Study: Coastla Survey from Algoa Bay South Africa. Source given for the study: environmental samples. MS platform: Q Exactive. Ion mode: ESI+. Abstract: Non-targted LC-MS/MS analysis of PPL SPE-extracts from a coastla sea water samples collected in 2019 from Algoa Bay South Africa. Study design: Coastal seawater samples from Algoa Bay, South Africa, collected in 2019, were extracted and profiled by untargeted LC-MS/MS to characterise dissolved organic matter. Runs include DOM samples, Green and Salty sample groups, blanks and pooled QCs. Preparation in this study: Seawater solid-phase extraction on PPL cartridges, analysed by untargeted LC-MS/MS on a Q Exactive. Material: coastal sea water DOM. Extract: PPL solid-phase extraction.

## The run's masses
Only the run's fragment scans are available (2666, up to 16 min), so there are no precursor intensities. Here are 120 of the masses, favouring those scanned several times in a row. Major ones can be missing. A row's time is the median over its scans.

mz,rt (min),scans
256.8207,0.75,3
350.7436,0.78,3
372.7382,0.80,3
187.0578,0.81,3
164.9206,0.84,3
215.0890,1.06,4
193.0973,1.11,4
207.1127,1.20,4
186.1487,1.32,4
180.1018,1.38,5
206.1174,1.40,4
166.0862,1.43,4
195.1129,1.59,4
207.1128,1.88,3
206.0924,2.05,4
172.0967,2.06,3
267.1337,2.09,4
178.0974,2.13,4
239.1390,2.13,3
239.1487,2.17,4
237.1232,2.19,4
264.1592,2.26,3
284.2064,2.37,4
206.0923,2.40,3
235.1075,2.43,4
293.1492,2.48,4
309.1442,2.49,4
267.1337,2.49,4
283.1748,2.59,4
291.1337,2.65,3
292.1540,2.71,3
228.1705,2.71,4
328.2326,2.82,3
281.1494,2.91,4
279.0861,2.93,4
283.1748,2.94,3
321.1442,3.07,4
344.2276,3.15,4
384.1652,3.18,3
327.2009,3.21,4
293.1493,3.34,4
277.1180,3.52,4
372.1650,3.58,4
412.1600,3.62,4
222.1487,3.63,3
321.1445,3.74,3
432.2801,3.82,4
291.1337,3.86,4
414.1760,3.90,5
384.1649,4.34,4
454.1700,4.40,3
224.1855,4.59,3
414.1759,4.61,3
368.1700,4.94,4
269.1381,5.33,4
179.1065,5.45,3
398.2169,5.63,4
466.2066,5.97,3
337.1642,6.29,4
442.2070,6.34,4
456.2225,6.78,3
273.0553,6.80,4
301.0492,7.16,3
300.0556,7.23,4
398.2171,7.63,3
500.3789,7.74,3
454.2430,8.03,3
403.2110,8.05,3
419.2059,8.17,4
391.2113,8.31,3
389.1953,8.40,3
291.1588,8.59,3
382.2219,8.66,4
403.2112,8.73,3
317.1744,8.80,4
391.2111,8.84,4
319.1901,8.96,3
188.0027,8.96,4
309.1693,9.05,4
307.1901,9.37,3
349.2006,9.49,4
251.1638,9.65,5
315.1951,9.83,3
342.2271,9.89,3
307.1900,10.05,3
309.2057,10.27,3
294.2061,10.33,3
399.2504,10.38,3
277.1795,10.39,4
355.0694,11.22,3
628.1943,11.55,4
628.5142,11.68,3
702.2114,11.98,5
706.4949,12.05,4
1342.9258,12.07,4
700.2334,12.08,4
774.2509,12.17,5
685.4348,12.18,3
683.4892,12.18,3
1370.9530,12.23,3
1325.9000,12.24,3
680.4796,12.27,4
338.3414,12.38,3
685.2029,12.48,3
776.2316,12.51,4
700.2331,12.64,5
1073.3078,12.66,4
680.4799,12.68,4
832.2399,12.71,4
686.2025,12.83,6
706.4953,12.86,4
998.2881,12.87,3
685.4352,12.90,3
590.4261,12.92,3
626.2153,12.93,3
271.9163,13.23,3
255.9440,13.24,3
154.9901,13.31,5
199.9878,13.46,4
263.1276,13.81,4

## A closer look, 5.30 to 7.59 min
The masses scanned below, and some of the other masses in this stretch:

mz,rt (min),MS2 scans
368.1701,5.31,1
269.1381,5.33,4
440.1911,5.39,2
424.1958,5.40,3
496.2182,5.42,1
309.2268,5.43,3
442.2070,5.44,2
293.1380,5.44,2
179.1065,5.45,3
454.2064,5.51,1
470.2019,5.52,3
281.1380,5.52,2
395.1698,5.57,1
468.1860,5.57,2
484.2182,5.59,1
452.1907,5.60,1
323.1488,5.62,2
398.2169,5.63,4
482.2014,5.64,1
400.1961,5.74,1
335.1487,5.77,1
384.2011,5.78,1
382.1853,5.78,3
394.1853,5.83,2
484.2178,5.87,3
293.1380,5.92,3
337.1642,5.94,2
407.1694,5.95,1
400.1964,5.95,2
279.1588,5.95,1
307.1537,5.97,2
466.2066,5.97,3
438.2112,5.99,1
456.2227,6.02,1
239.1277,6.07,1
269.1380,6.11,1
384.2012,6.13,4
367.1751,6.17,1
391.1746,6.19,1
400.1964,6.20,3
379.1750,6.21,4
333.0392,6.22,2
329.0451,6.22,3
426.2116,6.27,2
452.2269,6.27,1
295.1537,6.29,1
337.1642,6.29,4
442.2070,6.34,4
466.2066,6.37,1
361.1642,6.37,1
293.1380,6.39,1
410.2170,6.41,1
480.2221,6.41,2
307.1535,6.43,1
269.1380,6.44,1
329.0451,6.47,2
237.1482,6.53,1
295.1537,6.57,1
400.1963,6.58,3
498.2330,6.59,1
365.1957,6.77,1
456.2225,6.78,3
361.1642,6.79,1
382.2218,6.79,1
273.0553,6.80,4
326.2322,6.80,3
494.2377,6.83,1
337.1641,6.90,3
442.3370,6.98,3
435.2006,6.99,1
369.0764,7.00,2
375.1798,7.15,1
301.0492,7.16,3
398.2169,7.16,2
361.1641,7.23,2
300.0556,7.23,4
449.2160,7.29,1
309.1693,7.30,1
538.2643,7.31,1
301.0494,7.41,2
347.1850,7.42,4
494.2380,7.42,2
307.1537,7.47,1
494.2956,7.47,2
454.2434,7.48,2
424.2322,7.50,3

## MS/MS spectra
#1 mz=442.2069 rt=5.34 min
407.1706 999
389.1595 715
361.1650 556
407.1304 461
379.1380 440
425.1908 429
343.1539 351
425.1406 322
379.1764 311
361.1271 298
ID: Ion C21H32NO9+, likely [M+NH4]+ of C21H28O9; structure open.
Peak assignments: 407.1706 = C21H27O8+ (H2O + NH3 lost) | 389.1595 = C21H25O7+ (2 H2O + NH3 lost) | 379.1764 = C20H27O7+ (CH5NO2 lost) | 379.1380 = C19H23O8+ | 361.1650 = C20H25O6+ | 343.1539 = C20H23O5+

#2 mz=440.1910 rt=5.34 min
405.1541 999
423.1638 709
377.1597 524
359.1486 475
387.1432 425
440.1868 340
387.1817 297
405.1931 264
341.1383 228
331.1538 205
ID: Ion C21H30NO9+, likely [M+NH4]+ of C21H26O9; structure open.
Peak assignments: 440.1868 = C21H30NO9+ (precursor) | 423.1638 = C21H27O9+ (NH3 lost) | 405.1541 = C21H25O8+ (H2O + NH3 lost) | 387.1432 = C21H23O7+ (2 H2O + NH3 lost) | 377.1597 = C20H25O7+ (CH5NO2 lost) | 359.1486 = C20H23O6+ | 341.1383 = C20H21O5+ | 331.1538 = C19H23O5+

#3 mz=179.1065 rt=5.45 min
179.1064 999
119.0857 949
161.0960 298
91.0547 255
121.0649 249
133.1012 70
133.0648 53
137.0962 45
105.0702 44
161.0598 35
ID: The ion is C11H15O2+.
Peak assignments: 179.1064 = C11H15O2+ (precursor) | 137.0962 = C9H13O+ (C2H2O lost) | 133.0648 = C9H9O+ (C2H6O lost) | 121.0649 = C8H9O+ (C3H6O lost) | 119.0857 = C9H11+ (C2H4O2 lost) | 105.0702 = C8H9+ (C3H6O2 lost) | 91.0547 = C7H7+ (C4H8O2 lost)

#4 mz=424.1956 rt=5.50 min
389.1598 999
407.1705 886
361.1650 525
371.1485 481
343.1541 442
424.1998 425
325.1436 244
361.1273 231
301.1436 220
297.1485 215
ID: Ion C21H30NO8+, likely [M+NH4]+ of C21H26O8; structure open.
Peak assignments: 424.1998 = C21H30NO8+ (precursor) | 407.1705 = C21H27O8+ (NH3 lost) | 389.1598 = C21H25O7+ (H2O + NH3 lost) | 371.1485 = C21H23O6+ (2 H2O + NH3 lost) | 361.1650 = C20H25O6+ (CH5NO2 lost) | 361.1273 = C19H21O7+ | 343.1541 = C20H23O5+ | 325.1436 = C20H21O4+ | 301.1436 = C18H21O4+ | 297.1485 = C19H21O3+

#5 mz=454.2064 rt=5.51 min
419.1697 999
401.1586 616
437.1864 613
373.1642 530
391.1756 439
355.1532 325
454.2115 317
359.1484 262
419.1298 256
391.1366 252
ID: Ion C22H32NO9+, likely [M+NH4]+ of C22H28O9; structure open. Likely class: Prenol lipids.
Peak assignments: 454.2115 = C22H32NO9+ (precursor) | 419.1697 = C22H27O8+ (H2O + NH3 lost) | 401.1586 = C22H25O7+ (2 H2O + NH3 lost) | 391.1756 = C21H27O7+ (CH5NO2 lost) | 373.1642 = C21H25O6+ | 359.1484 = C20H23O6+ | 355.1532 = C21H23O5+

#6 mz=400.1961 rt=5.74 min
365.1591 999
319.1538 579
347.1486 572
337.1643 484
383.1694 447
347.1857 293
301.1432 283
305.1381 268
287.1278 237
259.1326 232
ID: Ion C19H30NO8+, likely [M+NH4]+ of C19H26O8; structure open.
Peak assignments: 383.1694 = C19H27O8+ (NH3 lost) | 365.1591 = C19H25O7+ (H2O + NH3 lost) | 347.1486 = C19H23O6+ (2 H2O + NH3 lost) | 337.1643 = C18H25O6+ (CH5NO2 lost) | 319.1538 = C18H23O5+ | 305.1381 = C17H21O5+ | 301.1432 = C18H21O4+ | 287.1278 = C17H19O4+ | 259.1326 = C16H19O3+

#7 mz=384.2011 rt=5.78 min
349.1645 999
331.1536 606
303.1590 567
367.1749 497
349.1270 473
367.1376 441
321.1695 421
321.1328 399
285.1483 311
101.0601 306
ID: Ion C19H30NO7+, likely [M+NH4]+ of C19H26O7; structure open.
Peak assignments: 367.1749 = C19H27O7+ (NH3 lost) | 349.1645 = C19H25O6+ (H2O + NH3 lost) | 331.1536 = C19H23O5+ (2 H2O + NH3 lost) | 321.1695 = C18H25O5+ (CH5NO2 lost) | 321.1328 = C17H21O6+ | 303.1590 = C18H23O4+ | 285.1483 = C18H21O3+ | 101.0601 = C5H9O2+

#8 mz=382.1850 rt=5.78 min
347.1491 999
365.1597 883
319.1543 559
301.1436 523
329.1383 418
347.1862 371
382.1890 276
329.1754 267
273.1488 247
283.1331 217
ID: Ion C19H28NO7+, likely [M+NH4]+ of C19H24O7; structure open.
Peak assignments: 382.1890 = C19H28NO7+ (precursor) | 365.1597 = C19H25O7+ (NH3 lost) | 347.1491 = C19H23O6+ (H2O + NH3 lost) | 329.1383 = C19H21O5+ (2 H2O + NH3 lost) | 319.1543 = C18H23O5+ (CH5NO2 lost) | 301.1436 = C18H21O4+ | 283.1331 = C18H19O3+ | 273.1488 = C17H21O3+

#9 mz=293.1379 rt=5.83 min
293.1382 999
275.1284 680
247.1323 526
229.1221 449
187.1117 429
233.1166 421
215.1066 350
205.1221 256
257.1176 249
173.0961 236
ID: The ion is C16H21O5+.
Peak assignments: 293.1382 = C16H21O5+ (precursor) | 275.1284 = C16H19O4+ (H2O lost) | 257.1176 = C16H17O3+ (2 H2O lost) | 247.1323 = C15H19O3+ (CH2O2 lost) | 233.1166 = C14H17O3+ (C2H4O2 lost) | 229.1221 = C15H17O2+ (CH2O2 + H2O lost) | 215.1066 = C14H15O2+ (C2H6O3 lost) | 205.1221 = C13H17O2+ (C3H4O3 lost) | 187.1117 = C13H15O+

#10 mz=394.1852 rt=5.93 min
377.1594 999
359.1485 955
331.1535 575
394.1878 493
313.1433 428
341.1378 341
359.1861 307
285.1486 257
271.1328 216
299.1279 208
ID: Ion C20H28NO7+, likely [M+NH4]+ of C20H24O7; structure open.
Peak assignments: 394.1878 = C20H28NO7+ (precursor) | 377.1594 = C20H25O7+ (NH3 lost) | 359.1485 = C20H23O6+ (H2O + NH3 lost) | 341.1378 = C20H21O5+ (2 H2O + NH3 lost) | 331.1535 = C19H23O5+ (CH5NO2 lost) | 313.1433 = C19H21O4+ | 299.1279 = C18H19O4+ | 285.1486 = C18H21O3+ | 271.1328 = C17H19O3+

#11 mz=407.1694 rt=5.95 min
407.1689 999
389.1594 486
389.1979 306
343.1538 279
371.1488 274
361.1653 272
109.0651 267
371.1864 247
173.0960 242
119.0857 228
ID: The ion is C21H27O8+.
Peak assignments: 407.1689 = C21H27O8+ (precursor) | 389.1594 = C21H25O7+ (H2O lost) | 371.1488 = C21H23O6+ (2 H2O lost) | 361.1653 = C20H25O6+ (CH2O2 lost) | 343.1538 = C20H23O5+ (CH2O2 + H2O lost) | 119.0857 = C9H11+ | 109.0651 = C7H9O+

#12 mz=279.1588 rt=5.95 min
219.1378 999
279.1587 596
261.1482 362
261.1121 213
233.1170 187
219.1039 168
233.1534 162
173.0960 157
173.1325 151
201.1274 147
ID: The ion is C16H23O4+.
Peak assignments: 279.1587 = C16H23O4+ (precursor) | 261.1482 = C16H21O3+ (H2O lost) | 233.1534 = C15H21O2+ (CH2O2 lost) | 233.1170 = C14H17O3+ (C2H6O lost) | 219.1378 = C14H19O2+ (C2H4O2 lost) | 201.1274 = C14H17O+ (C2H6O3 lost) | 173.1325 = C13H17+

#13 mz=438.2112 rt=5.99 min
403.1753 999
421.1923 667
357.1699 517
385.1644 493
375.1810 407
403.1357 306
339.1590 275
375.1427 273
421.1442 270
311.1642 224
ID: Ion C22H32NO8+, likely [M+NH4]+ of C22H28O8; structure open.
Peak assignments: 403.1753 = C22H27O7+ (H2O + NH3 lost) | 385.1644 = C22H25O6+ (2 H2O + NH3 lost) | 375.1810 = C21H27O6+ (CH5NO2 lost) | 357.1699 = C21H25O5+ | 339.1590 = C21H23O4+ | 311.1642 = C20H23O3+

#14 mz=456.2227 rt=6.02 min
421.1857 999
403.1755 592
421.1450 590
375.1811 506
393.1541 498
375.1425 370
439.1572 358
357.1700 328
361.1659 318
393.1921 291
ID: Ion C22H34NO9+, likely [M+NH4]+ of C22H30O9; structure open.
Peak assignments: 421.1857 = C22H29O8+ (H2O + NH3 lost) | 403.1755 = C22H27O7+ (2 H2O + NH3 lost) | 393.1921 = C21H29O7+ (CH5NO2 lost) | 393.1541 = C20H25O8+ | 375.1811 = C21H27O6+ | 361.1659 = C20H25O6+ | 357.1700 = C21H25O5+

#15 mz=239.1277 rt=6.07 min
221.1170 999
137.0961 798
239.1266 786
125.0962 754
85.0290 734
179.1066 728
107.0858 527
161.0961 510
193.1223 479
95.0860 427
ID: Ion C13H19O4+, likely [M+H]+ of C13H18O4; structure open.
Peak assignments: 239.1266 = C13H19O4+ (precursor) | 221.1170 = C13H17O3+ (H2O lost) | 193.1223 = C12H17O2+ (CH2O2 lost) | 179.1066 = C11H15O2+ (C2H4O2 lost) | 137.0961 = C9H13O+ | 125.0962 = C8H13O+ | 107.0858 = C8H11+ | 95.0860 = C7H11+ | 85.0290 = C4H5O2+

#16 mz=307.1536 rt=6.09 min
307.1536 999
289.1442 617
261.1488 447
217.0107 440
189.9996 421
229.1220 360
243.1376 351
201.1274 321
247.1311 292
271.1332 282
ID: The ion is C17H23O5+.
Peak assignments: 307.1536 = C17H23O5+ (precursor) | 289.1442 = C17H21O4+ (H2O lost) | 271.1332 = C17H19O3+ (2 H2O lost) | 261.1488 = C16H21O3+ (CH2O2 lost) | 243.1376 = C16H19O2+ (CH2O2 + H2O lost) | 229.1220 = C15H17O2+ (C2H6O3 lost) | 201.1274 = C14H17O+

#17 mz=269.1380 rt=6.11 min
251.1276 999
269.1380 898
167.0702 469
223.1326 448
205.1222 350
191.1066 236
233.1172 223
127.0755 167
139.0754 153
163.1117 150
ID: Ion C14H21O5+, likely [M+H]+ of C14H20O5; structure open.
Peak assignments: 269.1380 = C14H21O5+ (precursor) | 251.1276 = C14H19O4+ (H2O lost) | 233.1172 = C14H17O3+ (2 H2O lost) | 223.1326 = C13H19O3+ (CH2O2 lost) | 205.1222 = C13H17O2+ (CH2O2 + H2O lost) | 191.1066 = C12H15O2+ (C2H6O3 lost) | 167.0702 = C9H11O3+ | 163.1117 = C11H15O+ | 139.0754 = C8H11O2+ | 127.0755 = C7H11O2+

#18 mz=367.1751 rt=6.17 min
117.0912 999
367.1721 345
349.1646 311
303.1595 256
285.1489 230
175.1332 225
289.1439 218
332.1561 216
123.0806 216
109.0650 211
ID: The ion is C19H27O7+.
Peak assignments: 367.1721 = C19H27O7+ (precursor) | 349.1646 = C19H25O6+ (H2O lost) | 303.1595 = C18H23O4+ (CH2O2 + H2O lost) | 289.1439 = C17H21O4+ (C2H6O3 lost) | 285.1489 = C18H21O3+ | 175.1332 = C9H19O3+ | 117.0912 = C6H13O2+ | 109.0650 = C7H9O+

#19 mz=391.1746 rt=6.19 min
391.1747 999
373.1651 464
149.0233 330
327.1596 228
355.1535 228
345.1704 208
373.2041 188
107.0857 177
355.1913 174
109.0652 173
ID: The ion is C21H27O7+.
Peak assignments: 391.1747 = C21H27O7+ (precursor) | 373.1651 = C21H25O6+ (H2O lost) | 355.1535 = C21H23O5+ (2 H2O lost) | 345.1704 = C20H25O5+ (CH2O2 lost) | 327.1596 = C20H23O4+ (CH2O2 + H2O lost) | 149.0233 = C8H5O3+ | 109.0652 = C7H9O+ | 107.0857 = C8H11+

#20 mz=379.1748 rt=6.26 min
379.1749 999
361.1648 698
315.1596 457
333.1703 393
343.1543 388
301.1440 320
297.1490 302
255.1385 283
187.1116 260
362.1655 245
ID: The ion is C20H27O7+.
Peak assignments: 379.1749 = C20H27O7+ (precursor) | 361.1648 = C20H25O6+ (H2O lost) | 343.1543 = C20H23O5+ (2 H2O lost) | 333.1703 = C19H25O5+ (CH2O2 lost) | 315.1596 = C19H23O4+ (CH2O2 + H2O lost) | 301.1440 = C18H21O4+ (C2H6O3 lost) | 297.1490 = C19H21O3+ | 255.1385 = C17H19O2+ | 187.1116 = C13H15O+

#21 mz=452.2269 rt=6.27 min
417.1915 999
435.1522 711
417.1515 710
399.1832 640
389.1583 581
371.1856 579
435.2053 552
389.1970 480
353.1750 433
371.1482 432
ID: Ion C23H34NO8+, likely [M+NH4]+ of C23H30O8; structure open.
Peak assignments: 417.1915 = C23H29O7+ (H2O + NH3 lost) | 389.1970 = C22H29O6+ (CH5NO2 lost) | 371.1856 = C22H27O5+ | 371.1482 = C21H23O6+ | 353.1750 = C22H25O4+

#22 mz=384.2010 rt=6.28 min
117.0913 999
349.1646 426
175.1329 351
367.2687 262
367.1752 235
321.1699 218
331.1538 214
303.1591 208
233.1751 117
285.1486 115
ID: Ion C19H30NO7+, likely [M+NH4]+ of C19H26O7; structure open.
Peak assignments: 367.1752 = C19H27O7+ (NH3 lost) | 349.1646 = C19H25O6+ (H2O + NH3 lost) | 331.1538 = C19H23O5+ (2 H2O + NH3 lost) | 321.1699 = C18H25O5+ (CH5NO2 lost) | 303.1591 = C18H23O4+ | 285.1486 = C18H21O3+ | 233.1751 = C12H25O4+ | 175.1329 = C9H19O3+ | 117.0913 = C6H13O2+

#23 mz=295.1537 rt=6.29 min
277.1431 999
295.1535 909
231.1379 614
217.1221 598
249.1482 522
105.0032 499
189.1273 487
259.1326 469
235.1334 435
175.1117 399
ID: Ion C16H23O5+, likely [M+H]+ of C16H22O5; structure open.
Peak assignments: 295.1535 = C16H23O5+ (precursor) | 277.1431 = C16H21O4+ (H2O lost) | 259.1326 = C16H19O3+ (2 H2O lost) | 249.1482 = C15H21O3+ (CH2O2 lost) | 235.1334 = C14H19O3+ (C2H4O2 lost) | 231.1379 = C15H19O2+ (CH2O2 + H2O lost) | 217.1221 = C14H17O2+ (C2H6O3 lost) | 189.1273 = C13H17O+ | 175.1117 = C12H15O+

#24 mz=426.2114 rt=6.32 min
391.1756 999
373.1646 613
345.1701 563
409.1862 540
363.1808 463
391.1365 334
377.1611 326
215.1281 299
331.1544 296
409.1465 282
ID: Ion C21H32NO8+, likely [M+NH4]+ of C21H28O8; structure open.
Peak assignments: 409.1862 = C21H29O8+ (NH3 lost) | 391.1756 = C21H27O7+ (H2O + NH3 lost) | 373.1646 = C21H25O6+ (2 H2O + NH3 lost) | 363.1808 = C20H27O6+ (CH5NO2 lost) | 345.1701 = C20H25O5+ | 331.1544 = C19H23O5+ | 215.1281 = C11H19O4+

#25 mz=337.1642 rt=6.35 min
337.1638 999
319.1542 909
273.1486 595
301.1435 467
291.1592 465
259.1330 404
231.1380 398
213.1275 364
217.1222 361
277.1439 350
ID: The ion is C18H25O6+.
Peak assignments: 337.1638 = C18H25O6+ (precursor) | 319.1542 = C18H23O5+ (H2O lost) | 301.1435 = C18H21O4+ (2 H2O lost) | 291.1592 = C17H23O4+ (CH2O2 lost) | 277.1439 = C16H21O4+ (C2H4O2 lost) | 273.1486 = C17H21O3+ (CH2O2 + H2O lost) | 259.1330 = C16H19O3+ (C2H6O3 lost) | 231.1380 = C15H19O2+ | 217.1222 = C14H17O2+ | 213.1275 = C15H17O+

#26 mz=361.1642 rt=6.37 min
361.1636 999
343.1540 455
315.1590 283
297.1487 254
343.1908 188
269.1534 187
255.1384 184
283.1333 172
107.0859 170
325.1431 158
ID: The ion is C20H25O6+.
Peak assignments: 361.1636 = C20H25O6+ (precursor) | 343.1540 = C20H23O5+ (H2O lost) | 325.1431 = C20H21O4+ (2 H2O lost) | 315.1590 = C19H23O4+ (CH2O2 lost) | 297.1487 = C19H21O3+ (CH2O2 + H2O lost) | 283.1333 = C18H19O3+ (C2H6O3 lost) | 269.1534 = C18H21O2+ (C2H4O4 lost) | 255.1384 = C17H19O2+ | 107.0859 = C8H11+

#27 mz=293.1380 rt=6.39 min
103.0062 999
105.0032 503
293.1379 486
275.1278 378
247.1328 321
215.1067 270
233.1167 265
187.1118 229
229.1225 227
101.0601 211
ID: The ion is C16H21O5+.
Peak assignments: 293.1379 = C16H21O5+ (precursor) | 275.1278 = C16H19O4+ (H2O lost) | 247.1328 = C15H19O3+ (CH2O2 lost) | 233.1167 = C14H17O3+ (C2H4O2 lost) | 229.1225 = C15H17O2+ (CH2O2 + H2O lost) | 215.1067 = C14H15O2+ (C2H6O3 lost) | 187.1118 = C13H15O+ | 101.0601 = C5H9O2+

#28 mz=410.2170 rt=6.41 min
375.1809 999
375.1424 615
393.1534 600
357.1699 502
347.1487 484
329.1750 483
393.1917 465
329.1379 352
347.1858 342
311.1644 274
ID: Ion C21H32NO7+, likely [M+NH4]+ of C21H28O7; structure open.
Peak assignments: 393.1917 = C21H29O7+ (NH3 lost) | 375.1809 = C21H27O6+ (H2O + NH3 lost) | 357.1699 = C21H25O5+ (2 H2O + NH3 lost) | 347.1858 = C20H27O5+ (CH5NO2 lost) | 347.1487 = C19H23O6+ | 329.1750 = C20H25O4+ | 329.1379 = C19H21O5+ | 311.1644 = C20H23O3+

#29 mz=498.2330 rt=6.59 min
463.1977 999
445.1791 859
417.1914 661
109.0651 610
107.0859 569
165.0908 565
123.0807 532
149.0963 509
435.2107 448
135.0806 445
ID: The ion is C24H36NO10+.
Peak assignments: 463.1977 = C24H31O9+ (H2O + NH3 lost) | 435.2107 = C19H33NO10+• | 417.1914 = C23H29O7+ | 165.0908 = C10H13O2+ | 149.0963 = C10H13O+ | 109.0651 = C7H9O+ | 107.0859 = C8H11+

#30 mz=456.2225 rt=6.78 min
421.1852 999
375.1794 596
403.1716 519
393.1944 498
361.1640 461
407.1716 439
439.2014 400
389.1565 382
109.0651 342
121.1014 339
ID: Ion C22H34NO9+, likely [M+NH4]+ of C22H30O9; structure open.
Peak assignments: 421.1852 = C22H29O8+ (H2O + NH3 lost) | 375.1794 = C21H27O6+ | 361.1640 = C20H25O6+ | 109.0651 = C7H9O+

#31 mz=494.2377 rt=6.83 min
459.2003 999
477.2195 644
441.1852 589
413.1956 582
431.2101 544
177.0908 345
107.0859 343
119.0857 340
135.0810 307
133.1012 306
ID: Ion C25H36NO9+, likely [M+NH4]+ of C25H32O9; structure open.
Peak assignments: 459.2003 = C25H31O8+ (H2O + NH3 lost) | 413.1956 = C24H29O6+ | 177.0908 = C11H13O2+ | 119.0857 = C9H11+ | 107.0859 = C8H11+

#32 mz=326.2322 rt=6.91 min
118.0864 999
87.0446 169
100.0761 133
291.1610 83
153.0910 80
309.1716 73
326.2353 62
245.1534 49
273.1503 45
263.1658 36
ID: The ion is C18H32NO4+.
Peak assignments: 326.2353 = C18H32NO4+ (precursor) | 245.1534 = C16H21O2+ | 153.0910 = C9H13O2+ | 118.0864 = C5H12NO2+ | 100.0761 = C5H10NO+ | 87.0446 = C4H7O2+

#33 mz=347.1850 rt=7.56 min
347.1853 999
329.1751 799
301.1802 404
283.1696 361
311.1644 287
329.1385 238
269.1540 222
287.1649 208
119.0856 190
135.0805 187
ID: The ion is C20H27O5+.
Peak assignments: 347.1853 = C20H27O5+ (precursor) | 329.1751 = C20H25O4+ (H2O lost) | 311.1644 = C20H23O3+ (2 H2O lost) | 301.1802 = C19H25O3+ (CH2O2 lost) | 287.1649 = C18H23O3+ (C2H4O2 lost) | 283.1696 = C19H23O2+ (CH2O2 + H2O lost) | 269.1540 = C18H21O2+ (C2H6O3 lost) | 119.0856 = C9H11+

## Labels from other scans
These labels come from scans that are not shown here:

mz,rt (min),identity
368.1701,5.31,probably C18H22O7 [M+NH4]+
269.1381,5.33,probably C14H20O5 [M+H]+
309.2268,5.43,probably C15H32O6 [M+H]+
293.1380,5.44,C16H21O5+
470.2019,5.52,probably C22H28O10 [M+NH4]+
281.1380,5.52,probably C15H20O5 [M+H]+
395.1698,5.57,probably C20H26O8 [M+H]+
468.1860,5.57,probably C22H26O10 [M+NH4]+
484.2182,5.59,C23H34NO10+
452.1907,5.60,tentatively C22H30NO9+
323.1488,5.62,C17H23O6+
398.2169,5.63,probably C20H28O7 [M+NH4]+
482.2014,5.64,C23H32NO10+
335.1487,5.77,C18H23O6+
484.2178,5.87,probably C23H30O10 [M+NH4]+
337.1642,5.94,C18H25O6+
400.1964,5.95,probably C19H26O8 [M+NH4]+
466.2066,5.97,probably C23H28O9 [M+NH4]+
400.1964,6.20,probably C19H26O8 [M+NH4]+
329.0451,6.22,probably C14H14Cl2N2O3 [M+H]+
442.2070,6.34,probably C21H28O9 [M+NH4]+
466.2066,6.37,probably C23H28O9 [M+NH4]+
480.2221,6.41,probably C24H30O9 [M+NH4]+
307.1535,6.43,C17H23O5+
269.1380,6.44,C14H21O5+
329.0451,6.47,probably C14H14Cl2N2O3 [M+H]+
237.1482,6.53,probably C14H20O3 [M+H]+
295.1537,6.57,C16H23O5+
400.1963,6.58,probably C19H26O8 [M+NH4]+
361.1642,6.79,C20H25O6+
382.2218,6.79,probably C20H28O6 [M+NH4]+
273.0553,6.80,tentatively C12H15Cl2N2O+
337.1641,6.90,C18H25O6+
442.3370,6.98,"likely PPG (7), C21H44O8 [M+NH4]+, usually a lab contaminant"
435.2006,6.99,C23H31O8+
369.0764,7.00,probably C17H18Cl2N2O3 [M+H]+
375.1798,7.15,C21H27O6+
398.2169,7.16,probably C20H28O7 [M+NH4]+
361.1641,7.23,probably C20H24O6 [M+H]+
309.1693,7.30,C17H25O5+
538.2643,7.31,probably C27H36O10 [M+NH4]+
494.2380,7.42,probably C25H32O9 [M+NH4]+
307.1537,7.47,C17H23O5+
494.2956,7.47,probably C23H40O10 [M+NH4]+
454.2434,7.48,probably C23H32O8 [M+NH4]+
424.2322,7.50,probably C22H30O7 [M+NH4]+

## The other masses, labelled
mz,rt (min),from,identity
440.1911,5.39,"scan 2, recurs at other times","probably C21H26O9 [M+NH4]+ (perhaps background, or a peak's tail)"
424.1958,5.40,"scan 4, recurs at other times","probably C21H26O8 [M+NH4]+ (perhaps background, or a peak's tail)"
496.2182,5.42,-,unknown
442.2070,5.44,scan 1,probably C21H28O9 [M+NH4]+
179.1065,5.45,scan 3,C11H15O2+
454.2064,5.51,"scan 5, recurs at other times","probably C22H28O9 [M+NH4]+ (perhaps background, or a peak's tail)"
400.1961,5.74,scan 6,probably C19H26O8 [M+NH4]+
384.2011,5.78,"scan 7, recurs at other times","probably C19H26O7 [M+NH4]+ (perhaps background, or a peak's tail)"
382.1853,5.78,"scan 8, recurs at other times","probably C19H24O7 [M+NH4]+ (perhaps background, or a peak's tail)"
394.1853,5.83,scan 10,probably C20H24O7 [M+NH4]+
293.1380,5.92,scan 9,C16H21O5+
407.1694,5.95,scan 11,C21H27O8+
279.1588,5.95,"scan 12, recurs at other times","C16H23O4+ (perhaps background, or a peak's tail)"
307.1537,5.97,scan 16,C17H23O5+
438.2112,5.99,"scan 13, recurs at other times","probably C22H28O8 [M+NH4]+ (perhaps background, or a peak's tail)"
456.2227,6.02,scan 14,probably C22H30O9 [M+NH4]+
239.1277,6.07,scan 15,probably C13H18O4 [M+H]+
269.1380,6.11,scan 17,probably C14H20O5 [M+H]+
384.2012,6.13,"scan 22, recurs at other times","probably C19H26O7 [M+NH4]+ (perhaps background, or a peak's tail)"
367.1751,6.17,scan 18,C19H27O7+
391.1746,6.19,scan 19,C21H27O7+
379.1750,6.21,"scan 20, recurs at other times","C20H27O7+ (perhaps background, or a peak's tail)"
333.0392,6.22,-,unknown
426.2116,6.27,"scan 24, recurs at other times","probably C21H28O8 [M+NH4]+ (perhaps background, or a peak's tail)"
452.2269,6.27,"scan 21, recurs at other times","probably C23H30O8 [M+NH4]+ (perhaps background, or a peak's tail)"
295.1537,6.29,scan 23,probably C16H22O5 [M+H]+
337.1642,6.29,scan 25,C18H25O6+
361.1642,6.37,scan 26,C20H25O6+
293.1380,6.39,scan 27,C16H21O5+
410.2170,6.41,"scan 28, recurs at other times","probably C21H28O7 [M+NH4]+ (perhaps background, or a peak's tail)"
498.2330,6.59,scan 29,C24H36NO10+
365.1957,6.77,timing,probably [M+H]+ of the molecule that gives 382.2218 (C20H28O6)
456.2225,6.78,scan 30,probably C22H30O9 [M+NH4]+
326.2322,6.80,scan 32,C18H32NO4+
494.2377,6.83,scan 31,probably C25H32O9 [M+NH4]+
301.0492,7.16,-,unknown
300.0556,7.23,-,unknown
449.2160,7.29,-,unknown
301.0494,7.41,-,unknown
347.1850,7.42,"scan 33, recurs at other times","C20H27O5+ (perhaps background, or a peak's tail)"

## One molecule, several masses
- At 6.79 min, 2 masses probably come from one molecule, C20H28O6: 382.2218 [M+NH4]+ and 365.1957 [M+H]+.